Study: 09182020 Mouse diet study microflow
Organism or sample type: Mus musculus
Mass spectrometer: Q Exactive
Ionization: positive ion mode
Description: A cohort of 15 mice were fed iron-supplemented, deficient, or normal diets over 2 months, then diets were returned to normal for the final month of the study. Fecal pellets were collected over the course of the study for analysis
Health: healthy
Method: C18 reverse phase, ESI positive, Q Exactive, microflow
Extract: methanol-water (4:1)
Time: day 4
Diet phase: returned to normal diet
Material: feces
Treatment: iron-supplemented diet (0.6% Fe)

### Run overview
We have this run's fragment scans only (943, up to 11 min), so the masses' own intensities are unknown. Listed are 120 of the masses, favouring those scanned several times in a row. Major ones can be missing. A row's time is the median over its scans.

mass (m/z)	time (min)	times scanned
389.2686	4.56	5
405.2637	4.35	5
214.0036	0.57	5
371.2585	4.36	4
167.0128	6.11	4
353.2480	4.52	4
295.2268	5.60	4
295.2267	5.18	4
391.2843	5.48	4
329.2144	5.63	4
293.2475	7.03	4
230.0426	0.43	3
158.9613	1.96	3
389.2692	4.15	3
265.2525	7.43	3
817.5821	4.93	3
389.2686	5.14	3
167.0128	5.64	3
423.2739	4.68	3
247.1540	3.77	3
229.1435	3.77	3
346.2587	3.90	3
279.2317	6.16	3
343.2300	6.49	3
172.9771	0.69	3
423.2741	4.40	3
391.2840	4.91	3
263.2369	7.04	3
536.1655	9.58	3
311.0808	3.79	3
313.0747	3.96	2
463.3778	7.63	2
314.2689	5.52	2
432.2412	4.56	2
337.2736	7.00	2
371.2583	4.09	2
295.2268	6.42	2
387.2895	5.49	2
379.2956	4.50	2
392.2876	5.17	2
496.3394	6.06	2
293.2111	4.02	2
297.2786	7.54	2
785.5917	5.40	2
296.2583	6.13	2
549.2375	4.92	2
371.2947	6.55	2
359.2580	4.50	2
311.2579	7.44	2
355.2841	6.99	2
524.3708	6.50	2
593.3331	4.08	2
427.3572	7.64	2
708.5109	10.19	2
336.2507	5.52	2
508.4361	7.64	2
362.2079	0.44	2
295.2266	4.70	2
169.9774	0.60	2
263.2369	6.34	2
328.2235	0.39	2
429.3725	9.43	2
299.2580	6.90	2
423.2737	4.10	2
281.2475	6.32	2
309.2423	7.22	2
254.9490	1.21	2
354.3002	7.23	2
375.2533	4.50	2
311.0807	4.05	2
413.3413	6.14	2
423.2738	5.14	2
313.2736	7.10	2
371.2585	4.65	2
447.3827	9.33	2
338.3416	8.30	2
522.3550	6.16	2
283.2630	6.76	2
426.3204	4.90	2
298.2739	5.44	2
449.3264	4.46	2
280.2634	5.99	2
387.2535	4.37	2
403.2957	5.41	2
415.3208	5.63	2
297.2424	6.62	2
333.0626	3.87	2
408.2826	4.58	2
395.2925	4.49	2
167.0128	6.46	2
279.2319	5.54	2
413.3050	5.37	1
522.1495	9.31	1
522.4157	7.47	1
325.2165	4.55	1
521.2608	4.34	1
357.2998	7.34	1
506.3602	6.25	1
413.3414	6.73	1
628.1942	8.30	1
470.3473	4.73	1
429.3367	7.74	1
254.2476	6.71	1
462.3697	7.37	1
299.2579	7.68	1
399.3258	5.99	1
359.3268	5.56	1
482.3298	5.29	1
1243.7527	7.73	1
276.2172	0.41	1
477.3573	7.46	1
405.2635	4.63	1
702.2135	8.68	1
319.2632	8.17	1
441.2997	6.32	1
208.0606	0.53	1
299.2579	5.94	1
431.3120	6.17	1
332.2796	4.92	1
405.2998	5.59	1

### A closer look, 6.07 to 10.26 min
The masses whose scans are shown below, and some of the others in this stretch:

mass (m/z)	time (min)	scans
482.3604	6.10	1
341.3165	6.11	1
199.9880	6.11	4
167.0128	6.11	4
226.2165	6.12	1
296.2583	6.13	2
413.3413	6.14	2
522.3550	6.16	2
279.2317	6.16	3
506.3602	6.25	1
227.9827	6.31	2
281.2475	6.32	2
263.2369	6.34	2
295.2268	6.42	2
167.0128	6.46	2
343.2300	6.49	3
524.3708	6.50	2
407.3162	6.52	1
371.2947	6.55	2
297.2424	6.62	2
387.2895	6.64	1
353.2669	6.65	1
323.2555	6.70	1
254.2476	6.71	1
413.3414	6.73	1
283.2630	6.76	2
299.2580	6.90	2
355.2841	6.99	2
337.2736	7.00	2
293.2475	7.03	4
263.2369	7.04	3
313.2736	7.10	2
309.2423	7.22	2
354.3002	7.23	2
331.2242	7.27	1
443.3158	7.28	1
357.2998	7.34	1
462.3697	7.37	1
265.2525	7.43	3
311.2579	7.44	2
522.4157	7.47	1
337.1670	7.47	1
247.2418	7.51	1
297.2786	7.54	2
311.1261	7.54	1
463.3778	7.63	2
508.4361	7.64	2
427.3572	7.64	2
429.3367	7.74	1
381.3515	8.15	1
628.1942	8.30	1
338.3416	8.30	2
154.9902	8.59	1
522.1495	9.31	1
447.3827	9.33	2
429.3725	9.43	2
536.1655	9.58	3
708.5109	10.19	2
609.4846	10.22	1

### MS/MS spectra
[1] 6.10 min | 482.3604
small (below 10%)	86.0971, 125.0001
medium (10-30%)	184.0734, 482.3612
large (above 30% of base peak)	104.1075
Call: Likely the lipid LPC O-16:0 (C24H52NO6P, [M+H]+).
Peak assignments: 86.0971: C5H12N+; 104.1075: C5H14NO+; 125.0001: C2H6O4P+; 184.0734: C5H15NO4P+; 482.3612: C24H53NO6P+ (precursor)

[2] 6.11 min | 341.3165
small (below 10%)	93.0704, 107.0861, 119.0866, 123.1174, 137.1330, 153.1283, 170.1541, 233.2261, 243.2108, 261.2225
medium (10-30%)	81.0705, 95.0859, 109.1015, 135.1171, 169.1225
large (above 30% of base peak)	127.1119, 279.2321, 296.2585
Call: Ion formula probably C20H41N2O2+.
Peak assignments: 81.0705: C6H9+; 95.0859: C7H11+; 107.0861: C8H11+; 109.1015: C8H13+; 119.0866: C9H11+; 123.1174: C9H15+; 127.1119: C8H15O+; 137.1330: C10H17+; 153.1283: C10H17O+ (C10H24N2O lost); 169.1225: C10H17O2+ (C10H24N2 lost); 170.1541: C10H20NO+ (C10H21NO lost); 296.2585: C18H34NO2+ (C2H7N lost)

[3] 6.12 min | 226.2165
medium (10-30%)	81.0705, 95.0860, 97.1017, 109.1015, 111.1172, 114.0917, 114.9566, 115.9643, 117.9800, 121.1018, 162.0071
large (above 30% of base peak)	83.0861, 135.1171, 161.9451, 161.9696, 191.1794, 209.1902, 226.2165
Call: A weak lead: FA 14:1 amide, C14H27NO, [M+H]+.
Peak assignments: 81.0705: C6H9+ (C8H19NO lost); 83.0861: C6H11+ (C8H17NO lost); 95.0860: C7H11+ (C7H17NO lost); 97.1017: C7H13+ (C7H15NO lost); 109.1015: C8H13+ (C6H15NO lost); 111.1172: C8H15+ (C6H13NO lost); 114.0917: C6H12NO+ (C8H16 lost); 191.1794: C14H23+ (H2O + NH3 lost); 209.1902: C14H25O+ (NH3 lost); 226.2165: C14H28NO+ (precursor)

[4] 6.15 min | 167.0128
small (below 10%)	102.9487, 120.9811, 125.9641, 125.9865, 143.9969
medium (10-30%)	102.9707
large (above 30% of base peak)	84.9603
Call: Reads as inorganic or metal-containing ion.

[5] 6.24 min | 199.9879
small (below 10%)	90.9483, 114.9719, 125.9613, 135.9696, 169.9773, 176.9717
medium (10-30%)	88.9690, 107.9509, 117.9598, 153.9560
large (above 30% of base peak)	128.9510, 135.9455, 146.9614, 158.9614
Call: Reads as inorganic or metal-containing ion.

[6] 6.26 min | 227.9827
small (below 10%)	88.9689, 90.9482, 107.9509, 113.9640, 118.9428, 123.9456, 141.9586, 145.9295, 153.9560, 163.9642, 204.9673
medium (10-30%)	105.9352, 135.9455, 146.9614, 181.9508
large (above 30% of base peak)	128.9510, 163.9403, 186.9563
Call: Reads as inorganic or metal-containing ion.

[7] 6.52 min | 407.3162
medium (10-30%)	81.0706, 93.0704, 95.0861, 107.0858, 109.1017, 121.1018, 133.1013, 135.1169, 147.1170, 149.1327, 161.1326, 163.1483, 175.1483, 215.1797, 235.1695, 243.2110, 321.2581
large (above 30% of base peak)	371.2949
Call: Neutral formula C25H42O4 ([M+H]+); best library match Methyl Deoxycholate, SMILES OC1CCC2(C)C(CCC3C2CC(O)C2(C)C(C(C)CCC(=O)OC)CCC32)C1.
Peak assignments: 81.0706: C6H9+; 93.0704: C7H9+; 95.0861: C7H11+; 107.0858: C8H11+; 109.1017: C8H13+; 149.1327: C11H17+; 161.1326: C12H17+; 163.1483: C12H19+; 175.1483: C13H19+; 215.1797: C16H23+ (C9H20O4 lost); 235.1695: C15H23O2+ (C10H20O2 lost); 243.2110: C18H27+ (C7H16O4 lost); 321.2581: C24H33+; 371.2949: C25H39O2+ (2 H2O lost)

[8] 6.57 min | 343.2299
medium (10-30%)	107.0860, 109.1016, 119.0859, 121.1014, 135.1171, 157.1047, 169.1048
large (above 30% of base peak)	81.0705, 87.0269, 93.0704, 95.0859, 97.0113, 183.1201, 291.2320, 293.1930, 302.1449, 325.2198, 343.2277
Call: Mass differences fit H2O to 325.2198. By mass alone: 119.0859 C9H11+, 109.1016 C8H13+, 107.0860 C8H11+, 95.0859 C7H11+, 93.0704 C7H9+, 81.0705 C6H9+. No formula scored well. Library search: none.

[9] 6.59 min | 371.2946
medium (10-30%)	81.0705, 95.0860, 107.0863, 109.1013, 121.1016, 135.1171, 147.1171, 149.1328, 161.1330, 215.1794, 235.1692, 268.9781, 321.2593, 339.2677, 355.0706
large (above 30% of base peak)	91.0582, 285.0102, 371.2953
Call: Comes out with scan 7, and the two masses fit one molecule, C25H42O4, as [M+H]+ there and [M+H-2H2O]+ here. The ion is then C25H39O2+.
Peak assignments: 81.0705: C6H9+; 95.0860: C7H11+; 107.0863: C8H11+; 109.1013: C8H13+; 149.1328: C11H17+; 161.1330: C12H17+; 215.1794: C16H23+ (C9H16O2 lost); 235.1692: C15H23O2+ (C10H16 lost); 321.2593: C24H33+; 371.2953: C25H39O2+ (precursor)

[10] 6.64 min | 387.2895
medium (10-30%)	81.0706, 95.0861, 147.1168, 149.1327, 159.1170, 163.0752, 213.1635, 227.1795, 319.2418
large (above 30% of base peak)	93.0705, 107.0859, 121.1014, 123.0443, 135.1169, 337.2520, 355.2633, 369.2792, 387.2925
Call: Tentatively Cholic Acid, Methyl Ester, COC(=O)CCC(C)C1CCC2C3C(O)CC4CC(O)CCC4(C)C3CC(O)C12C or a related isomer (C25H42O5, [M+H-2H2O]+). Class: Steroids and steroid derivatives.
Peak assignments: 81.0706: C6H9+; 93.0705: C7H9+; 95.0861: C7H11+; 107.0859: C8H11+; 123.0443: C7H7O2+; 149.1327: C11H17+; 159.1170: C12H15+; 163.0752: C10H11O2+; 213.1635: C16H21+ (C9H18O3 lost); 227.1795: C17H23+ (C8H16O3 lost); 319.2418: C24H31+; 355.2633: C24H35O2+ (CH4O lost); 369.2792: C25H37O2+ (H2O lost); 387.2925: C25H39O3+ (precursor)

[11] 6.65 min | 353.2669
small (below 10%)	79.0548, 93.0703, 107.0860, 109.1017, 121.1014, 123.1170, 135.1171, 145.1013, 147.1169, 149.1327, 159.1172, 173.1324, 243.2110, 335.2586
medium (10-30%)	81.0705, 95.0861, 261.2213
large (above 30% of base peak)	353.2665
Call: By mass alone: 149.1327 C11H17+, 145.1013 C11H13+, 123.1170 C9H15+, 109.1017 C8H13+, 107.0860 C8H11+, 95.0861 C7H11+, 93.0703 C7H9+, 81.0705 C6H9+, 79.0548 C6H7+. No formula scored well. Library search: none.

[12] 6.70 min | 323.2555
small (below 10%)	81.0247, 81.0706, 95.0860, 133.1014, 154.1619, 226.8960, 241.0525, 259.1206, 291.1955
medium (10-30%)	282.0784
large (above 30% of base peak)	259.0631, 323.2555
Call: Composition C18H36NaO3+; not identified further. This ion alone may not settle the call.

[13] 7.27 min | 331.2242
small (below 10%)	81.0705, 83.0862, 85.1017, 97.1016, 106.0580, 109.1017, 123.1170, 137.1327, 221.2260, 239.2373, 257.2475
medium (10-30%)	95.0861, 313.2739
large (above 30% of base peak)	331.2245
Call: Ion formula probably C19H32NaO3+. This ion alone may not settle the call.
Peak assignments: 81.0705: C6H9+; 83.0862: C6H11+; 85.1017: C6H13+; 95.0861: C7H11+; 97.1016: C7H13+; 109.1017: C8H13+; 123.1170: C9H15+; 137.1327: C10H17+ (C9H15NaO3 lost); 221.2260: C16H29+ (C3H3NaO3 lost); 239.2373: C16H31O+ (C3HNaO2 lost); 331.2245: C19H32NaO3+ (precursor)

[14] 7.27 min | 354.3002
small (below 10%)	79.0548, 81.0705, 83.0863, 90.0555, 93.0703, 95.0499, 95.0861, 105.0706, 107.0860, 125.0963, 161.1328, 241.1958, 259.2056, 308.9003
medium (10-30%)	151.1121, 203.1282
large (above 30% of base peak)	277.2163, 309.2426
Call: A weak lead: FA 21:3;O, C21H36O3, [M+NH4]+.
Peak assignments: 79.0548: C6H7+; 81.0705: C6H9+; 83.0863: C6H11+; 93.0703: C7H9+; 95.0499: C6H7O+; 95.0861: C7H11+; 105.0706: C8H9+; 107.0860: C8H11+; 125.0963: C8H13O+; 151.1121: C10H15O+; 161.1328: C12H17+; 241.1958: C18H25+; 259.2056: C18H27O+; 277.2163: C18H29O2+; 309.2426: C19H33O3+ (C2H7N lost)

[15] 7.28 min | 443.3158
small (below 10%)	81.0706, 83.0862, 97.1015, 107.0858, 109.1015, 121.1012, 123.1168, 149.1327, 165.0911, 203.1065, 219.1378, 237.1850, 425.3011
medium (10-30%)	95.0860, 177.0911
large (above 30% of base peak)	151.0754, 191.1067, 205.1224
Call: Tentatively CC(=CCCC1(C)CCc2c(C)c(O)cc(C)c2O1)CCC=C(C)CCCC(C)C(=O)O or a related isomer (C28H42O4, [M+H]+). Class: Prenol lipids.
Ranked candidates for C28H42O4 [M+H]+: CC(=CCCC1(C)CCc2c(C)c(O)cc(C)c2O1)CCC=C(C)CCCC(C)C(=O)O: 8%; COc1cc(C)c2c(c1)CCC(C)(CCC=C(C)CCC=C(C)CCCC(C)C(=O)O)O2: 8%; CC(=CCCC1(C)CCc2cc(O)c(C)c(C)c2O1)CCC=C(C)CCCC(C)C(=O)O (in silico): 7%; COC(=O)C(C)CCCC(C)=CCCC(C)=CCCC1(C)CCc2cc(O)cc(C)c2O1: 4%; none of these: 73%
Peak assignments: 81.0706: C6H9+; 95.0860: C7H11+; 109.1015: C8H13+; 151.0754: C9H11O2+; 165.0911: C10H13O2+; 177.0911: C11H13O2+; 191.1067: C12H15O2+; 205.1224: C13H17O2+; 219.1378: C14H19O2+; 237.1850: C15H25O2+

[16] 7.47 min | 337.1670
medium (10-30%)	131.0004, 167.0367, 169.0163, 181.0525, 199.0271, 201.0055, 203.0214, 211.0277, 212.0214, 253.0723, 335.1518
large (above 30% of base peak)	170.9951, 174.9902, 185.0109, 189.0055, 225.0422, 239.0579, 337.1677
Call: Reads as metal adduct ion.

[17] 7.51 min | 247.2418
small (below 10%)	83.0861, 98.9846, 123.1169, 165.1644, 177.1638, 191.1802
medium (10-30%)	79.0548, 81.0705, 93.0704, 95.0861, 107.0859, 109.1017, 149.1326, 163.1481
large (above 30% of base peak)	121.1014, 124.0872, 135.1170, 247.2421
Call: Composition C18H31+; not identified further.
Peak assignments: 79.0548: C6H7+ (C12H24 lost); 81.0705: C6H9+ (C12H22 lost); 83.0861: C6H11+ (C12H20 lost); 93.0704: C7H9+ (C11H22 lost); 95.0861: C7H11+ (C11H20 lost); 107.0859: C8H11+ (C10H20 lost); 109.1017: C8H13+ (C10H18 lost); 123.1169: C9H15+ (C9H16 lost); 149.1326: C11H17+ (C7H14 lost); 163.1481: C12H19+ (C6H12 lost); 165.1644: C12H21+ (C6H10 lost); 177.1638: C13H21+ (C5H10 lost); 191.1802: C14H23+ (C4H8 lost); 247.2421: C18H31+ (precursor)

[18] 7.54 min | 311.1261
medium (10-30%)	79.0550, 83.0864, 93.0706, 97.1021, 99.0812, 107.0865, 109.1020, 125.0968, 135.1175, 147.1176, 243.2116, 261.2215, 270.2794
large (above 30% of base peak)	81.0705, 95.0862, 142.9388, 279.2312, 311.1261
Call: By mass alone: 125.0968 C8H13O+, 99.0812 C6H11O+, 95.0862 C7H11+, 81.0705 C6H9+. No formula scored well. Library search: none.

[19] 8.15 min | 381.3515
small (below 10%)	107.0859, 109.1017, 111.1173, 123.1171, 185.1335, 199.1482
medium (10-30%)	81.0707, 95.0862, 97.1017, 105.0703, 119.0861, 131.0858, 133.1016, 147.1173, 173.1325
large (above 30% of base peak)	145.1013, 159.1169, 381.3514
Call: C28H45+; most likely C28H48O2 as [M+H-2H2O]+. No structure assigned. Class: Steroids and steroid derivatives.
Ranked candidates for C28H48O2 [M+H-2H2O]+: CC(C)C(C)CCC(C)C1CCC2C3C(O)C=C4CC(O)CCC4(C)C3CCC12C: 10%; none of these: 90%
Peak assignments: 81.0707: C6H9+; 95.0862: C7H11+; 97.1017: C7H13+; 105.0703: C8H9+; 107.0859: C8H11+; 109.1017: C8H13+; 111.1173: C8H15+; 119.0861: C9H11+; 123.1171: C9H15+; 131.0858: C10H11+; 145.1013: C11H13+; 159.1169: C12H15+; 173.1325: C13H17+; 185.1335: C14H17+ (C14H28 lost); 199.1482: C15H19+ (C13H26 lost); 381.3514: C28H45+ (precursor)

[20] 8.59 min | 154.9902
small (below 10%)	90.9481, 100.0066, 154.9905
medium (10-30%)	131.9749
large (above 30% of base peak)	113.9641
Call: Reads as inorganic or metal-containing ion.

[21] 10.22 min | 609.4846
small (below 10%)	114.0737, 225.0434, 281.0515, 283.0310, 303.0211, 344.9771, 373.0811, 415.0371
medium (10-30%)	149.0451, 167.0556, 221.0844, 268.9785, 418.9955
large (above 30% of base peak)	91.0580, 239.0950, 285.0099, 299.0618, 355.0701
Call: Reads as siloxane background ion.

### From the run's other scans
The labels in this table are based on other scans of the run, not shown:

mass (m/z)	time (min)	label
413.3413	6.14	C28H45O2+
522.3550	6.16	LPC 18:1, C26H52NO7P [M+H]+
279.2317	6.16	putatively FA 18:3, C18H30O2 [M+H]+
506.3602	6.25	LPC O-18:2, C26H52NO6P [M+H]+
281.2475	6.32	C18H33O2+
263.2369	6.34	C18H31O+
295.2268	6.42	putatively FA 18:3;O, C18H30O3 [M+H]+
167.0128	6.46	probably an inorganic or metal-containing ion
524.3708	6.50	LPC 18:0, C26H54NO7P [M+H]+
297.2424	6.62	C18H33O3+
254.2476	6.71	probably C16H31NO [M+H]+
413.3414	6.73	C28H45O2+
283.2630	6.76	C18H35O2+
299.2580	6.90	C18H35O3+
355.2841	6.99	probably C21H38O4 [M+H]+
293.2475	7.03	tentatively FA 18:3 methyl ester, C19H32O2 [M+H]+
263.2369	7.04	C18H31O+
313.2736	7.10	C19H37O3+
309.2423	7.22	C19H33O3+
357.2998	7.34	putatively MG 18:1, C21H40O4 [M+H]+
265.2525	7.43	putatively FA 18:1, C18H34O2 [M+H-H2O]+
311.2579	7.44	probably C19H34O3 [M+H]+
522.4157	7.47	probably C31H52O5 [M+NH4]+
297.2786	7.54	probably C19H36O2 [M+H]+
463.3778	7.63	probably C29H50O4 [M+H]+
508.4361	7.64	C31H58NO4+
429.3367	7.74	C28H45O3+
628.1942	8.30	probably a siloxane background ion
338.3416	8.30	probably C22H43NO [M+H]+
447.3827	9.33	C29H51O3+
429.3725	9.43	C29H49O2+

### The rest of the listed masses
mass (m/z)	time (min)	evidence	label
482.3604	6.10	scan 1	likely LPC O-16:0, C24H52NO6P [M+H]+
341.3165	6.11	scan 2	tentatively C20H41N2O2+
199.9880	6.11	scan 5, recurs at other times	probably an inorganic or metal-containing ion (perhaps background, or a peak's tail)
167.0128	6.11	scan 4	probably an inorganic or metal-containing ion
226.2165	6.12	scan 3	tentatively FA 14:1 amide, C14H27NO [M+H]+
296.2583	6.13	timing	probably [M+NH4]+ of the molecule that gives 279.2317 (putatively FA 18:3)
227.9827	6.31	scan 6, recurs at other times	probably an inorganic or metal-containing ion (perhaps background, or a peak's tail)
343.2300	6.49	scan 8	not assigned
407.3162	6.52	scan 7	putatively Methyl Deoxycholate, C25H42O4 [M+H]+
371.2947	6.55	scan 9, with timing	probably [M+H-2H2O]+ of the molecule that gives 407.3162 (putatively Methyl Deoxycholate)
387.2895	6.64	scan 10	tentatively Cholic Acid, Methyl Ester or an isomer, C25H42O5 [M+H-2H2O]+
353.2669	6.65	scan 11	not assigned
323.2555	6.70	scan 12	probably C18H36NaO3+
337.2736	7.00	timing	probably [M+H-H2O]+ of the molecule that gives 355.2841 (C21H38O4)
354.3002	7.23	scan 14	tentatively FA 21:3;O, C21H36O3 [M+NH4]+
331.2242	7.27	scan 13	tentatively C19H32NaO3+
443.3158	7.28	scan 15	tentatively CC(=CCCC1(C)CCc2c(C)c(O)cc(C)c2O1)CCC=C(C)CCCC(C)C(=O)O or an isomer, C28H42O4 [M+H]+
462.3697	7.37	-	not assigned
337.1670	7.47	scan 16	probably a metal adduct ion
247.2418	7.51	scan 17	C18H31+
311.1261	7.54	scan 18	not assigned
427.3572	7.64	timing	probably [M+H-2H2O]+ of the molecule that gives 463.3778 (C29H50O4)
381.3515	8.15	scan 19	probably C28H48O2 [M+H-2H2O]+
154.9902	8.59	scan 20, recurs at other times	probably an inorganic or metal-containing ion (perhaps background, or a peak's tail)
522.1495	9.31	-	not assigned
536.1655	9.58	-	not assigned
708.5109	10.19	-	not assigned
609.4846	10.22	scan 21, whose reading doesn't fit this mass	not assigned

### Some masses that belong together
- At 6.16 min, 2 masses probably come from one molecule, putatively FA 18:3 (C18H30O2): 279.2317 [M+H]+ and 296.2583 [M+NH4]+.
- At 6.52 min, 2 masses probably come from one molecule, putatively Methyl Deoxycholate (C25H42O4): 407.3162 [M+H]+ and 371.2947 [M+H-2H2O]+.
- At 6.99 min, 2 masses probably come from one molecule, C21H38O4: 355.2841 [M+H]+ and 337.2736 [M+H-H2O]+.
- At 7.63 min, 2 masses probably come from one molecule, C29H50O4: 463.3778 [M+H]+ and 427.3572 [M+H-2H2O]+.